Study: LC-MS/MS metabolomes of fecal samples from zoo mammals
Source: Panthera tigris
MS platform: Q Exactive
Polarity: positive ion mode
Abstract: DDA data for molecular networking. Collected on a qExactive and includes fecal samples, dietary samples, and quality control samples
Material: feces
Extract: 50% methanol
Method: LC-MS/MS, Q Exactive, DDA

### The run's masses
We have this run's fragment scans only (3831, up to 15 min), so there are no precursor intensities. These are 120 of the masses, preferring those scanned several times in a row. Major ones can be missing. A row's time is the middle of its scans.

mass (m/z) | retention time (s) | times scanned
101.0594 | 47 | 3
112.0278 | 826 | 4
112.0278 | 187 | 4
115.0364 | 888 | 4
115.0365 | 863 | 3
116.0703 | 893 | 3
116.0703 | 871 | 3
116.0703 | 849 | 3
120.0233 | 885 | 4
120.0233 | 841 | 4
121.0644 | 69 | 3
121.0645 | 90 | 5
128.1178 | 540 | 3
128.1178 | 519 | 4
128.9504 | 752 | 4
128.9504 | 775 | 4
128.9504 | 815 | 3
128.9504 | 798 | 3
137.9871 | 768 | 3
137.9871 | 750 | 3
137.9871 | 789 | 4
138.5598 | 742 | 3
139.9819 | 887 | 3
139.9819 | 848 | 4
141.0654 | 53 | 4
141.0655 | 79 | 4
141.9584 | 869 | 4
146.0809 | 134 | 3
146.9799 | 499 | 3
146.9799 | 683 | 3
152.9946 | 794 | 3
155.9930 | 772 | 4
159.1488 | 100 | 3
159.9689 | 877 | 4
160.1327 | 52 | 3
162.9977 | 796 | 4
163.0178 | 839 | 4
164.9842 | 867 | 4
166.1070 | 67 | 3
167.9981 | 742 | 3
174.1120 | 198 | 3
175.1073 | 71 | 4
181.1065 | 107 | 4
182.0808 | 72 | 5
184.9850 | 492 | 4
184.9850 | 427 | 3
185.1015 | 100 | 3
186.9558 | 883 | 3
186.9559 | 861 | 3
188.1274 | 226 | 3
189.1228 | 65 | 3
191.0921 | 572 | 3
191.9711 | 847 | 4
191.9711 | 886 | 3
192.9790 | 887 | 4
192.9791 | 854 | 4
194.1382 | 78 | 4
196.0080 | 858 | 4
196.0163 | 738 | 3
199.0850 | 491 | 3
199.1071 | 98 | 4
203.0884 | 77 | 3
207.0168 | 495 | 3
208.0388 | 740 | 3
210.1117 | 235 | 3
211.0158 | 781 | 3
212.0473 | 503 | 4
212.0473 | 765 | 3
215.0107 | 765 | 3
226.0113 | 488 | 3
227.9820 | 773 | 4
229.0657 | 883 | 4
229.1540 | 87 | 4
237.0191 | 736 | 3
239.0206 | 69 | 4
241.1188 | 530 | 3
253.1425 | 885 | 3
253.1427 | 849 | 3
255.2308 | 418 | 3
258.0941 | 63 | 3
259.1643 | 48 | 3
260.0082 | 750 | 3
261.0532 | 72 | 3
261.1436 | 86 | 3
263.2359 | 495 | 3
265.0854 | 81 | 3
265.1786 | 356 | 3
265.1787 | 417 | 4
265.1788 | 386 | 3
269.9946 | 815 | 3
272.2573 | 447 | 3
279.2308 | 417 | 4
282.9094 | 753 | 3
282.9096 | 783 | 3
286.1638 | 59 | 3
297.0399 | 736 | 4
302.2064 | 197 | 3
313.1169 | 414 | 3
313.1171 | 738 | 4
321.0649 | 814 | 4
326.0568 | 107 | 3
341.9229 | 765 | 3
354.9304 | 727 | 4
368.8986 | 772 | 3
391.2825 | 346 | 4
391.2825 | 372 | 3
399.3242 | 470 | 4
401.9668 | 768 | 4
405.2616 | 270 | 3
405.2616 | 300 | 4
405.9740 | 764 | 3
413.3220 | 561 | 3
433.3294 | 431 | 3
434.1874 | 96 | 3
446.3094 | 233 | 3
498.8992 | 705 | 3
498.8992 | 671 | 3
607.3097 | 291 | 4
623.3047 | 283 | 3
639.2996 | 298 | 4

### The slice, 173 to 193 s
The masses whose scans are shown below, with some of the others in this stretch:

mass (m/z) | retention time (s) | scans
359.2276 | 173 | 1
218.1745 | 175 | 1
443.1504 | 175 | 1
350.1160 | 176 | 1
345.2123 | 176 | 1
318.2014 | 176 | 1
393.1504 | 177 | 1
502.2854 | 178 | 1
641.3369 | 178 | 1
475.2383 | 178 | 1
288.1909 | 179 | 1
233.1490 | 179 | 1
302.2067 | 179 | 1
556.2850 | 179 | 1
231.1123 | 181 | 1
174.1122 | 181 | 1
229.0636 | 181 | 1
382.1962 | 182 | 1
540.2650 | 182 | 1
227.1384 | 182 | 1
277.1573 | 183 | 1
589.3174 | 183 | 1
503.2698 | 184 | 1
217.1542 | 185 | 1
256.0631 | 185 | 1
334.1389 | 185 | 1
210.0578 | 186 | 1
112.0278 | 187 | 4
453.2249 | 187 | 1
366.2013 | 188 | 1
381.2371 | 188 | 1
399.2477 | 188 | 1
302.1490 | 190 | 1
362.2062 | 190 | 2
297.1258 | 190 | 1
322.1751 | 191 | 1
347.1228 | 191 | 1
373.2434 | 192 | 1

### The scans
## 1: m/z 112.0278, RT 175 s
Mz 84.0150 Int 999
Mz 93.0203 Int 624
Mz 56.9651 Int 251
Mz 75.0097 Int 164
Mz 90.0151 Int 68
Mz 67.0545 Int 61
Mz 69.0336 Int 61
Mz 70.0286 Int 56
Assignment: Small ions: 70.0286 C3H4NO+. Formula: undetermined. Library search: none.

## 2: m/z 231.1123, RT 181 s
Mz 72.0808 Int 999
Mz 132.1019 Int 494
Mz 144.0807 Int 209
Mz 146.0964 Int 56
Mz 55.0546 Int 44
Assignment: [M+H]+ of C13H14N2O2; best candidate, uncertain: Tetrahydroharman-3-carboxylic acid, CC1NC(C(=O)O)Cc2c1[nH]c1ccccc21. Estimated probability 0.64.
Fragment ions: 146.0964 C10H12N+ (C3H3NO2 lost); 144.0807 C10H10N+ (C3H5NO2 lost); 72.0808 C4H10N+; 55.0546 C4H7+
Possible structures for C13H14N2O2 [M+H]+ (probability): Tetrahydroharman-3-carboxylic acid, CC1NC(C(=O)O)Cc2c1[nH]c1ccccc21: 0.64; CC1NCC(C(=O)O)c2c1[nH]c1ccccc21: 0.04; CC1c2c([nH]c3ccccc23)CNC1C(=O)O: 0.03; CC1(C(=O)O)NCCc2c1[nH]c1ccccc21: 0.03; something else: 0.26

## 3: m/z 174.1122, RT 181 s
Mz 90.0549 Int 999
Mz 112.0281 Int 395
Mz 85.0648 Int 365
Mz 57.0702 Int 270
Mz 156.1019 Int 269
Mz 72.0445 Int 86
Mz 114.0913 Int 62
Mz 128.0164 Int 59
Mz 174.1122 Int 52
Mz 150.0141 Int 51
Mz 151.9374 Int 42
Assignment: Likely formula C8H15NO3 ([M+H]+, ion C8H16NO3+). Estimated probability 0.94. Likely class: Carboxylic acids and derivatives.
Fragment ions: 174.1122 precursor; 156.1019 C8H14NO2+ (H2O lost); 114.0913 C6H12NO+ (C2H4O2 lost); 90.0549 C3H8NO2+ (C5H8O lost); 85.0648 C5H9O+ (C3H7NO2 lost); 72.0445 C3H6NO+; 57.0702 C4H9+
Possible structures for C8H15NO3 [M+H]+ (probability): isovalerylalanine, CC(C)CC(=O)NC(C)C(=O)O: 0.12; 2-(pentanoylamino)propanoic acid, CCCCC(=O)NC(C)C(=O)O (in silico): 0.03; something else: 0.85

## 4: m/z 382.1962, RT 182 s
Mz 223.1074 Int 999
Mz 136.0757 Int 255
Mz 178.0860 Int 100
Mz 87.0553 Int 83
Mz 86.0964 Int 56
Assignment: Tentatively Ser-Tyr-Ile, CCC(C)C(NC(=O)C(Cc1ccc(O)cc1)NC(=O)C(N)CO)C(=O)O or a related isomer (C18H27N3O6, [M+H]+). Estimated probability 0.52.
Fragment ions: 223.1074 C11H15N2O3+; 178.0860 C10H12NO2+; 136.0757 C8H10NO+; 87.0553 C3H7N2O+; 86.0964 C5H12N+
Possible structures for C18H27N3O6 [M+H]+ (probability): Ser-Tyr-Ile, CCC(C)C(NC(=O)C(Cc1ccc(O)cc1)NC(=O)C(N)CO)C(=O)O: 0.18; Ser-Tyr-Leu, CC(C)CC(NC(=O)C(Cc1ccc(O)cc1)NC(=O)C(N)CO)C(=O)O: 0.13; something else: 0.69

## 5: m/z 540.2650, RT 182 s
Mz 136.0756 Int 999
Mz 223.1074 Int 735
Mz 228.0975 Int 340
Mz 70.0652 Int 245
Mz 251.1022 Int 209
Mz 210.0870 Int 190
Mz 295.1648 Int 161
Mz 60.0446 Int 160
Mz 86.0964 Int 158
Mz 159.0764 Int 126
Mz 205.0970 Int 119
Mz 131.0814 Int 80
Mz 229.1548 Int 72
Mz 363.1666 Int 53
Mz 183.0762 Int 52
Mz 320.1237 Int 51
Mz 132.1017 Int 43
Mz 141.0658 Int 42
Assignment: Tentatively CCC(C)C(NC(=O)C(C)NC(=O)C(Cc1ccc(O)cc1)NC(=O)C(N)CO)C(=O)NC(CO)C(=O)O or a related isomer (C24H37N5O9, [M+H]+). Estimated probability 0.51.
Fragment ions: 363.1666 C17H23N4O5+; 320.1237 C15H18N3O5+; 295.1648 C15H23N2O4+; 251.1022 C12H15N2O4+; 229.1548 C11H21N2O3+; 228.0975 C9H14N3O4+; 223.1074 C11H15N2O3+; 210.0870 C9H12N3O3+; 205.0970 C11H13N2O2+; 183.0762 C8H11N2O3+; 159.0764 C6H11N2O3+; 141.0658 C6H9N2O2+; 136.0756 C8H10NO+; 132.1017 C6H14NO2+; 131.0814 C5H11N2O2+; 86.0964 C5H12N+; 70.0652 C4H8N+; 60.0446 C2H6NO+

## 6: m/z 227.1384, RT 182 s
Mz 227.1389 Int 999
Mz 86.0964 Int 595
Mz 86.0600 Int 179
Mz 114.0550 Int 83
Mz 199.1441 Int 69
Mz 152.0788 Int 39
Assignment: Likely formula C11H18N2O3 ([M+H]+, ion C11H19N2O3+). Estimated probability 0.95.
Fragment ions: 227.1389 precursor; 199.1441 C10H19N2O2+ (CO lost); 114.0550 C5H8NO2+; 86.0964 C5H12N+; 86.0600 C4H8NO+
Possible structures for C11H18N2O3 [M+H]+ (probability): CC(C)CC1NC(=O)C2C(O)CCN2C1=O: 0.26; cyclo(L-Leu-L-4-Hyp), CC(C)CC1NC(=O)C2CC(O)CN2C1=O: 0.15; CCC(C)C1NC(=O)C2CC(O)CN2C1=O: 0.06; CCC(C)C1NC(=O)C2C(O)CCN2C1=O: 0.05; CC(C)CC1N=C(O)C2CCC(O)N2C1=O: 0.05; something else: 0.43

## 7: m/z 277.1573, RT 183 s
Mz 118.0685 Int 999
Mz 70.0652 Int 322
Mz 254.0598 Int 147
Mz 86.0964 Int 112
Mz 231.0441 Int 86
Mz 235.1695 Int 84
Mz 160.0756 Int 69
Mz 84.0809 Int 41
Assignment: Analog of Met-Leu (CSCCC(N)C(=O)NC(CC(C)C)C(=O)O); mass difference +14.0157, +CH2. (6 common, 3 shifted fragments) Likely C12H24N2O3S, observed as [M+H]+. The scaffold is a hypothesis.
Fragment ions: 118.0685 C5H12NS+; 86.0964 C5H12N+; 84.0809 C5H10N+; 70.0652 C4H8N+

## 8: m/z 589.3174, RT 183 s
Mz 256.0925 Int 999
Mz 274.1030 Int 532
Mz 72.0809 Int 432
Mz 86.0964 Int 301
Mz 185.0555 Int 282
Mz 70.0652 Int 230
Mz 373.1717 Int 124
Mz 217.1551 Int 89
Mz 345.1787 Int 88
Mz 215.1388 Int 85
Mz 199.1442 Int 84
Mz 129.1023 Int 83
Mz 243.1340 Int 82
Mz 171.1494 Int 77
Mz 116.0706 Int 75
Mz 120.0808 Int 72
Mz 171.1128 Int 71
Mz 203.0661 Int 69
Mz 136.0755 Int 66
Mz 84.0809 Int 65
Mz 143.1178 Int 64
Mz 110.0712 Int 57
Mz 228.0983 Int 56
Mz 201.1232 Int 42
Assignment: Small ions: 171.1494 C9H19N2O+, 171.1128 C8H15N2O2+, 143.1178 C7H15N2O+, 136.0755 C8H10NO+, 129.1023 C6H13N2O+, 120.0808 C8H10N+, 116.0706 C5H10NO2+, 110.0712 C5H8N3+, 86.0964 C5H12N+, 84.0809 C5H10N+, 72.0809 C4H10N+, 70.0652 C4H8N+. Often a marker: 86.0964 (leucine or isoleucine immonium), 70.0652 (proline immonium); isomers are possible. Formula: undetermined. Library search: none.

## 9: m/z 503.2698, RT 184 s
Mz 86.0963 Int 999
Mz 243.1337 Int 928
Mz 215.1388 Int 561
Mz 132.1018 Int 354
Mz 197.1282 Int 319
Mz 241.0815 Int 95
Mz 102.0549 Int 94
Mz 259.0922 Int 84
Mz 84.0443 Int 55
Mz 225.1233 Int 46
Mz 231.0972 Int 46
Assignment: Tentatively CC(C)CC(N)C(=O)NC(CCC(=O)O)C(=O)NC(CCC(=O)O)C(=O)NC(CC(C)C)C(=O)O or a related isomer (C22H38N4O9, [M+H]+). Estimated probability 0.52.
Fragment ions: 259.0922 C10H15N2O6+; 243.1337 C11H19N2O4+; 241.0815 C10H13N2O5+; 231.0972 C9H15N2O5+; 225.1233 C11H17N2O3+; 215.1388 C10H19N2O3+; 197.1282 C10H17N2O2+; 132.1018 C6H14NO2+; 102.0549 C4H8NO2+; 86.0963 C5H12N+; 84.0443 C4H6NO+
Possible structures for C22H38N4O9 [M+H]+ (probability): CC(C)CC(N)C(=O)NC(CCC(=O)O)C(=O)NC(CCC(=O)O)C(=O)NC(CC(C)C)C(=O)O: 0.34; something else: 0.66

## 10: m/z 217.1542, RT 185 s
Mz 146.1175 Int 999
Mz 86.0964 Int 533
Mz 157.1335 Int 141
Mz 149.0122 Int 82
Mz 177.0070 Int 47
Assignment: Likely formula C10H20N2O3 ([M+H]+, ion C10H21N2O3+). Estimated probability 0.98. Likely class: Carboxylic acids and derivatives.
Fragment ions: 157.1335 C8H17N2O+ (C2H4O2 lost); 146.1175 C7H16NO2+ (C3H5NO lost); 86.0964 C5H12N+

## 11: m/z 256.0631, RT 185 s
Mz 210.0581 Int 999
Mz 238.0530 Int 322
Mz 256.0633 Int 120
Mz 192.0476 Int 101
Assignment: Likely formula C11H13NO4S ([M+H]+, ion C11H14NO4S+). Estimated probability 0.85.
Fragment ions: 256.0633 precursor; 238.0530 C11H12NO3S+ (H2O lost); 210.0581 C10H12NO2S+ (CH2O2 lost); 192.0476 C10H10NOS+ (CH2O2 + H2O lost)

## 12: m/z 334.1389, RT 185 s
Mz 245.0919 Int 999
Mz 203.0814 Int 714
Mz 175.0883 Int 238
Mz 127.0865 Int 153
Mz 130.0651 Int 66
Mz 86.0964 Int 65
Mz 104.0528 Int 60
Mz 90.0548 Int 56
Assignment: Likely formula C16H19N3O5 ([M+H]+, ion C16H20N3O5+). Estimated probability 0.80.
Fragment ions: 245.0919 C13H13N2O3+ (C3H7NO2 lost); 203.0814 C11H11N2O2+; 130.0651 C9H8N+; 127.0865 C6H11N2O+; 90.0548 C3H8NO2+; 86.0964 C5H12N+

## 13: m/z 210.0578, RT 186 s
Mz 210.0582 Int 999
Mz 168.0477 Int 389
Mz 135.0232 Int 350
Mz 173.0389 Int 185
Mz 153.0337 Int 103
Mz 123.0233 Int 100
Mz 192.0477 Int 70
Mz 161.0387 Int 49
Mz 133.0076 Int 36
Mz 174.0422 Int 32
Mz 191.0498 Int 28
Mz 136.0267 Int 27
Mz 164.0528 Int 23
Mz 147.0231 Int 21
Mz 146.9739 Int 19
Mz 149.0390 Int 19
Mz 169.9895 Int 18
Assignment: Losses from the precursor: H2O to 192.0477, C2H2O to 168.0477. Formula: undetermined. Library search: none.

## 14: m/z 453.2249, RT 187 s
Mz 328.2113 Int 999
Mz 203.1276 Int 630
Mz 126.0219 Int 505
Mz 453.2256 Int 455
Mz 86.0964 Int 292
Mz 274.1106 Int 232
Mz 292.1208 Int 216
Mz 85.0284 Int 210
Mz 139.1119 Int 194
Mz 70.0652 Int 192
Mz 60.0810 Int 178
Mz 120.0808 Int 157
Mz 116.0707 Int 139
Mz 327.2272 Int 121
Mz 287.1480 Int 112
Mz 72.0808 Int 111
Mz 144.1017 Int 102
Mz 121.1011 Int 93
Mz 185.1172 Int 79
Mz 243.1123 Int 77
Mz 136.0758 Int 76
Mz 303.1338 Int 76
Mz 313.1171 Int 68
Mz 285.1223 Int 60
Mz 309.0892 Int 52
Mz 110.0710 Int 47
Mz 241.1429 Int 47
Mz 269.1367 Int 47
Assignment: Likely formula C19H36N2O8S ([M+H]+, ion C19H37N2O8S+). Estimated probability 0.85.
Fragment ions: 453.2256 precursor; 328.2113 C17H30NO5+; 327.2272 C17H31N2O4+; 303.1338 C16H19N2O4+; 292.1208 C12H22NO5S+; 287.1480 C14H23O6+; 274.1106 C12H20NO4S+; 243.1123 C14H15N2O2+; 241.1429 C13H21O4+; 203.1276 C10H19O4+; 185.1172 C10H17O3+; 144.1017 C7H14NO2+; 139.1119 C9H15O+; 136.0758 C8H10NO+; 126.0219 C2H8NO3S+; 121.1011 C9H13+; 120.0808 C8H10N+; 116.0707 C5H10NO2+; 86.0964 C5H12N+; 85.0284 C4H5O2+; 72.0808 C4H10N+; 70.0652 C4H8N+; 60.0810 C3H10N+
Possible structures for C19H36N2O8S [M+H]+ (probability): C[N+](C)(C)CC(CC(=O)[O-])OC(=O)CCCCCCCCC(=O)NCCS(=O)(=O)O (in silico): 0.22; something else: 0.78

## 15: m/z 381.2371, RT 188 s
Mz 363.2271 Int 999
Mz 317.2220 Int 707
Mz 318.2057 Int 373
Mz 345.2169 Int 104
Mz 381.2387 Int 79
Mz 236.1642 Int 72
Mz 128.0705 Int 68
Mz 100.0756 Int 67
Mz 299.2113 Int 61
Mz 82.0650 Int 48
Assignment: Likely formula C20H32N2O5 ([M+H]+, ion C20H33N2O5+). Estimated probability 0.71. Likely class: Carboxylic acids and derivatives.
Fragment ions: 381.2387 precursor; 363.2271 C20H31N2O4+ (H2O lost); 345.2169 C20H29N2O3+ (2 H2O lost); 318.2057 C19H28NO3+ (CH5NO2 lost); 317.2220 C19H29N2O2+ (CH2O2 + H2O lost); 299.2113 C19H27N2O+; 236.1642 C14H22NO2+; 128.0705 C6H10NO2+; 100.0756 C5H10NO+; 82.0650 C5H8N+

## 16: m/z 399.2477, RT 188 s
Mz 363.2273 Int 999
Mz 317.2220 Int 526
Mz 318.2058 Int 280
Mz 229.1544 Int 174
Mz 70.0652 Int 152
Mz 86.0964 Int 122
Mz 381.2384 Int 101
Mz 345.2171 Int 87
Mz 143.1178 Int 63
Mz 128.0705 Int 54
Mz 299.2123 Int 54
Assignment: Likely formula C20H34N2O6 ([M+H]+, ion C20H35N2O6+). Estimated probability 0.93.
Fragment ions: 381.2384 C20H33N2O5+ (H2O lost); 363.2273 C20H31N2O4+ (2 H2O lost); 345.2171 C20H29N2O3+ (3 H2O lost); 318.2058 C19H28NO3+; 317.2220 C19H29N2O2+; 299.2123 C19H27N2O+; 229.1544 C11H21N2O3+; 143.1178 C7H15N2O+; 128.0705 C6H10NO2+; 86.0964 C5H12N+; 70.0652 C4H8N+

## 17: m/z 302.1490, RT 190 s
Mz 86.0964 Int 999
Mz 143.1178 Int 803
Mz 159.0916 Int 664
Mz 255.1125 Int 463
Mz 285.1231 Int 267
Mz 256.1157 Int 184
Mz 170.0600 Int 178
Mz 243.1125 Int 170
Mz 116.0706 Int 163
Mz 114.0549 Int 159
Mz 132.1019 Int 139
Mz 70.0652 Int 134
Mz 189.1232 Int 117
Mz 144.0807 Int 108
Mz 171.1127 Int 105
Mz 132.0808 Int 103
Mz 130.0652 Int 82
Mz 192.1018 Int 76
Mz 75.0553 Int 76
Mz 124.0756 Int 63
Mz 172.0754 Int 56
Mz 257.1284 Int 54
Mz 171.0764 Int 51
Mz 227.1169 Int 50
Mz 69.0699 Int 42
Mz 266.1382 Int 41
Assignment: Likely trp-pro, NC(Cc1c[nH]c2ccccc12)C(=O)N1CCCC1C(=O)O or a close isomer (C16H19N3O3, [M+H]+). Estimated probability 0.76.
Fragment ions: 285.1231 C16H17N2O3+ (NH3 lost); 257.1284 C15H17N2O2+ (CH3NO lost); 255.1125 C15H15N2O2+ (CH5NO lost); 243.1125 C14H15N2O2+ (C2H5NO lost); 227.1169 C14H15N2O+ (C2H5NO2 lost); 192.1018 C11H14NO2+; 172.0754 C11H10NO+; 171.1127 C8H15N2O2+; 171.0764 C7H11N2O3+; 170.0600 C11H8NO+; 159.0916 C10H11N2+; 144.0807 C10H10N+; 143.1178 C7H15N2O+; 132.1019 C6H14NO2+; 132.0808 C9H10N+; 130.0652 C9H8N+; 124.0756 C7H10NO+; 116.0706 C5H10NO2+; 114.0549 C5H8NO2+; 86.0964 C5H12N+; 75.0553 C2H7N2O+; 70.0652 C4H8N+; 69.0699 C5H9+

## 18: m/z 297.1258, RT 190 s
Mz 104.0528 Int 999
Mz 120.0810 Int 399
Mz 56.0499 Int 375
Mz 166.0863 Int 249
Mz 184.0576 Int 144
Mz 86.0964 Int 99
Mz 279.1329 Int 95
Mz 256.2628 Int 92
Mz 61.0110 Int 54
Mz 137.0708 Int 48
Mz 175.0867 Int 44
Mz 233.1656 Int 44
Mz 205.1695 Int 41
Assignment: Formula C14H20N2O3S, ion [M+H]+. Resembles H-Met-Phe-OH (CSCCC(N)C(=O)NC(Cc1ccccc1)C(=O)O) but not peak for peak; possibly an isomer.
Fragment ions: 175.0867 C10H11N2O+; 166.0863 C9H12NO2+; 120.0810 C8H10N+; 104.0528 C4H10NS+; 86.0964 C5H12N+; 61.0110 C2H5S+; 56.0499 C3H6N+

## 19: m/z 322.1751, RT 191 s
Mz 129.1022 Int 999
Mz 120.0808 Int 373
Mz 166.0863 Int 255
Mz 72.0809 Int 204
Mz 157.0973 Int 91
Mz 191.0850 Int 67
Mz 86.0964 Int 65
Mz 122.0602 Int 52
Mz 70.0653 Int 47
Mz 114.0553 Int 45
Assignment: Tentatively Val-Gly-Phe, CC(C)C(N)C(=O)NCC(=O)NC(Cc1ccccc1)C(=O)O or a related isomer (C16H23N3O4, [M+H]+). Estimated probability 0.67.
Fragment ions: 191.0850 C15H11+; 166.0863 C9H12NO2+; 157.0973 C7H13N2O2+; 129.1022 C6H13N2O+; 122.0602 C7H8NO+; 120.0808 C8H10N+; 114.0553 C5H8NO2+; 86.0964 C5H12N+; 72.0809 C4H10N+; 70.0653 C4H8N+

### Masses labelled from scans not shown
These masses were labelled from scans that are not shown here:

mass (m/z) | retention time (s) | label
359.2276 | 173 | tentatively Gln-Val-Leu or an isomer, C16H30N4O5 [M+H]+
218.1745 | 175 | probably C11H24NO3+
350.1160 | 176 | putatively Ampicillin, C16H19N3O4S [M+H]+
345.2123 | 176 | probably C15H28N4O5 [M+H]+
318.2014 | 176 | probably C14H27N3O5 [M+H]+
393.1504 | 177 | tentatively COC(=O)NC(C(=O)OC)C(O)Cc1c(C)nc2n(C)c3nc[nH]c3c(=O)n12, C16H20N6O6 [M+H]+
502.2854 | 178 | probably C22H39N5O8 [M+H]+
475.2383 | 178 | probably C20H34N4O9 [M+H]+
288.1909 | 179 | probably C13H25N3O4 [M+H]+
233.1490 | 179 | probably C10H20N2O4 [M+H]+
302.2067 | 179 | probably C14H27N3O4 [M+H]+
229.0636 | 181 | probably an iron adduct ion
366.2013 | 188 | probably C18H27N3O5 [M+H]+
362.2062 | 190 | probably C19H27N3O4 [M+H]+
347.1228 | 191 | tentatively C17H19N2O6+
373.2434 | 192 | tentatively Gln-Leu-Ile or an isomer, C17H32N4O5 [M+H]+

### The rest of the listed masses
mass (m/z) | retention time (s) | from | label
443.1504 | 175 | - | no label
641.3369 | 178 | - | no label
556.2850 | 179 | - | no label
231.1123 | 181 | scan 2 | tentatively Tetrahydroharman-3-carboxylic acid, C13H14N2O2 [M+H]+
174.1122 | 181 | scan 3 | probably C8H15NO3 [M+H]+
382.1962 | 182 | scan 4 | tentatively Ser-Tyr-Ile or an isomer, C18H27N3O6 [M+H]+
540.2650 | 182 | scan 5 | tentatively CCC(C)C(NC(=O)C(C)NC(=O)C(Cc1ccc(O)cc1)NC(=O)C(N)CO)C(=O)NC(CO)C(=O)O or an isomer, C24H37N5O9 [M+H]+
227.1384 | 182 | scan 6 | probably C11H18N2O3 [M+H]+
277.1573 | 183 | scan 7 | probably C12H24N2O3S [M+H]+
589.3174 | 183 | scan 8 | no label
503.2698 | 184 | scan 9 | tentatively CC(C)CC(N)C(=O)NC(CCC(=O)O)C(=O)NC(CCC(=O)O)C(=O)NC(CC(C)C)C(=O)O or an isomer, C22H38N4O9 [M+H]+
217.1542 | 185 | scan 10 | probably C10H20N2O3 [M+H]+
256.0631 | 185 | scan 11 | probably C11H13NO4S [M+H]+
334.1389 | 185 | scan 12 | probably C16H19N3O5 [M+H]+
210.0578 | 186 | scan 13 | no label
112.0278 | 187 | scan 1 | no label
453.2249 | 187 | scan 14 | probably C19H36N2O8S [M+H]+
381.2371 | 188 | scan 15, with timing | probably [M+H-H2O]+ of the molecule that gives 399.2477 (C20H34N2O6)
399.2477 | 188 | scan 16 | probably C20H34N2O6 [M+H]+
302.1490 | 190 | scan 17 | likely trp-pro or an isomer, C16H19N3O3 [M+H]+
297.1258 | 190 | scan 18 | tentatively H-Met-Phe-OH or an isomer, C14H20N2O3S [M+H]+
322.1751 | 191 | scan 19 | tentatively Val-Gly-Phe or an isomer, C16H23N3O4 [M+H]+

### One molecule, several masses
- At 188 s, 2 masses probably come from one molecule, C20H34N2O6: 399.2477 [M+H]+ and 381.2371 [M+H-H2O]+.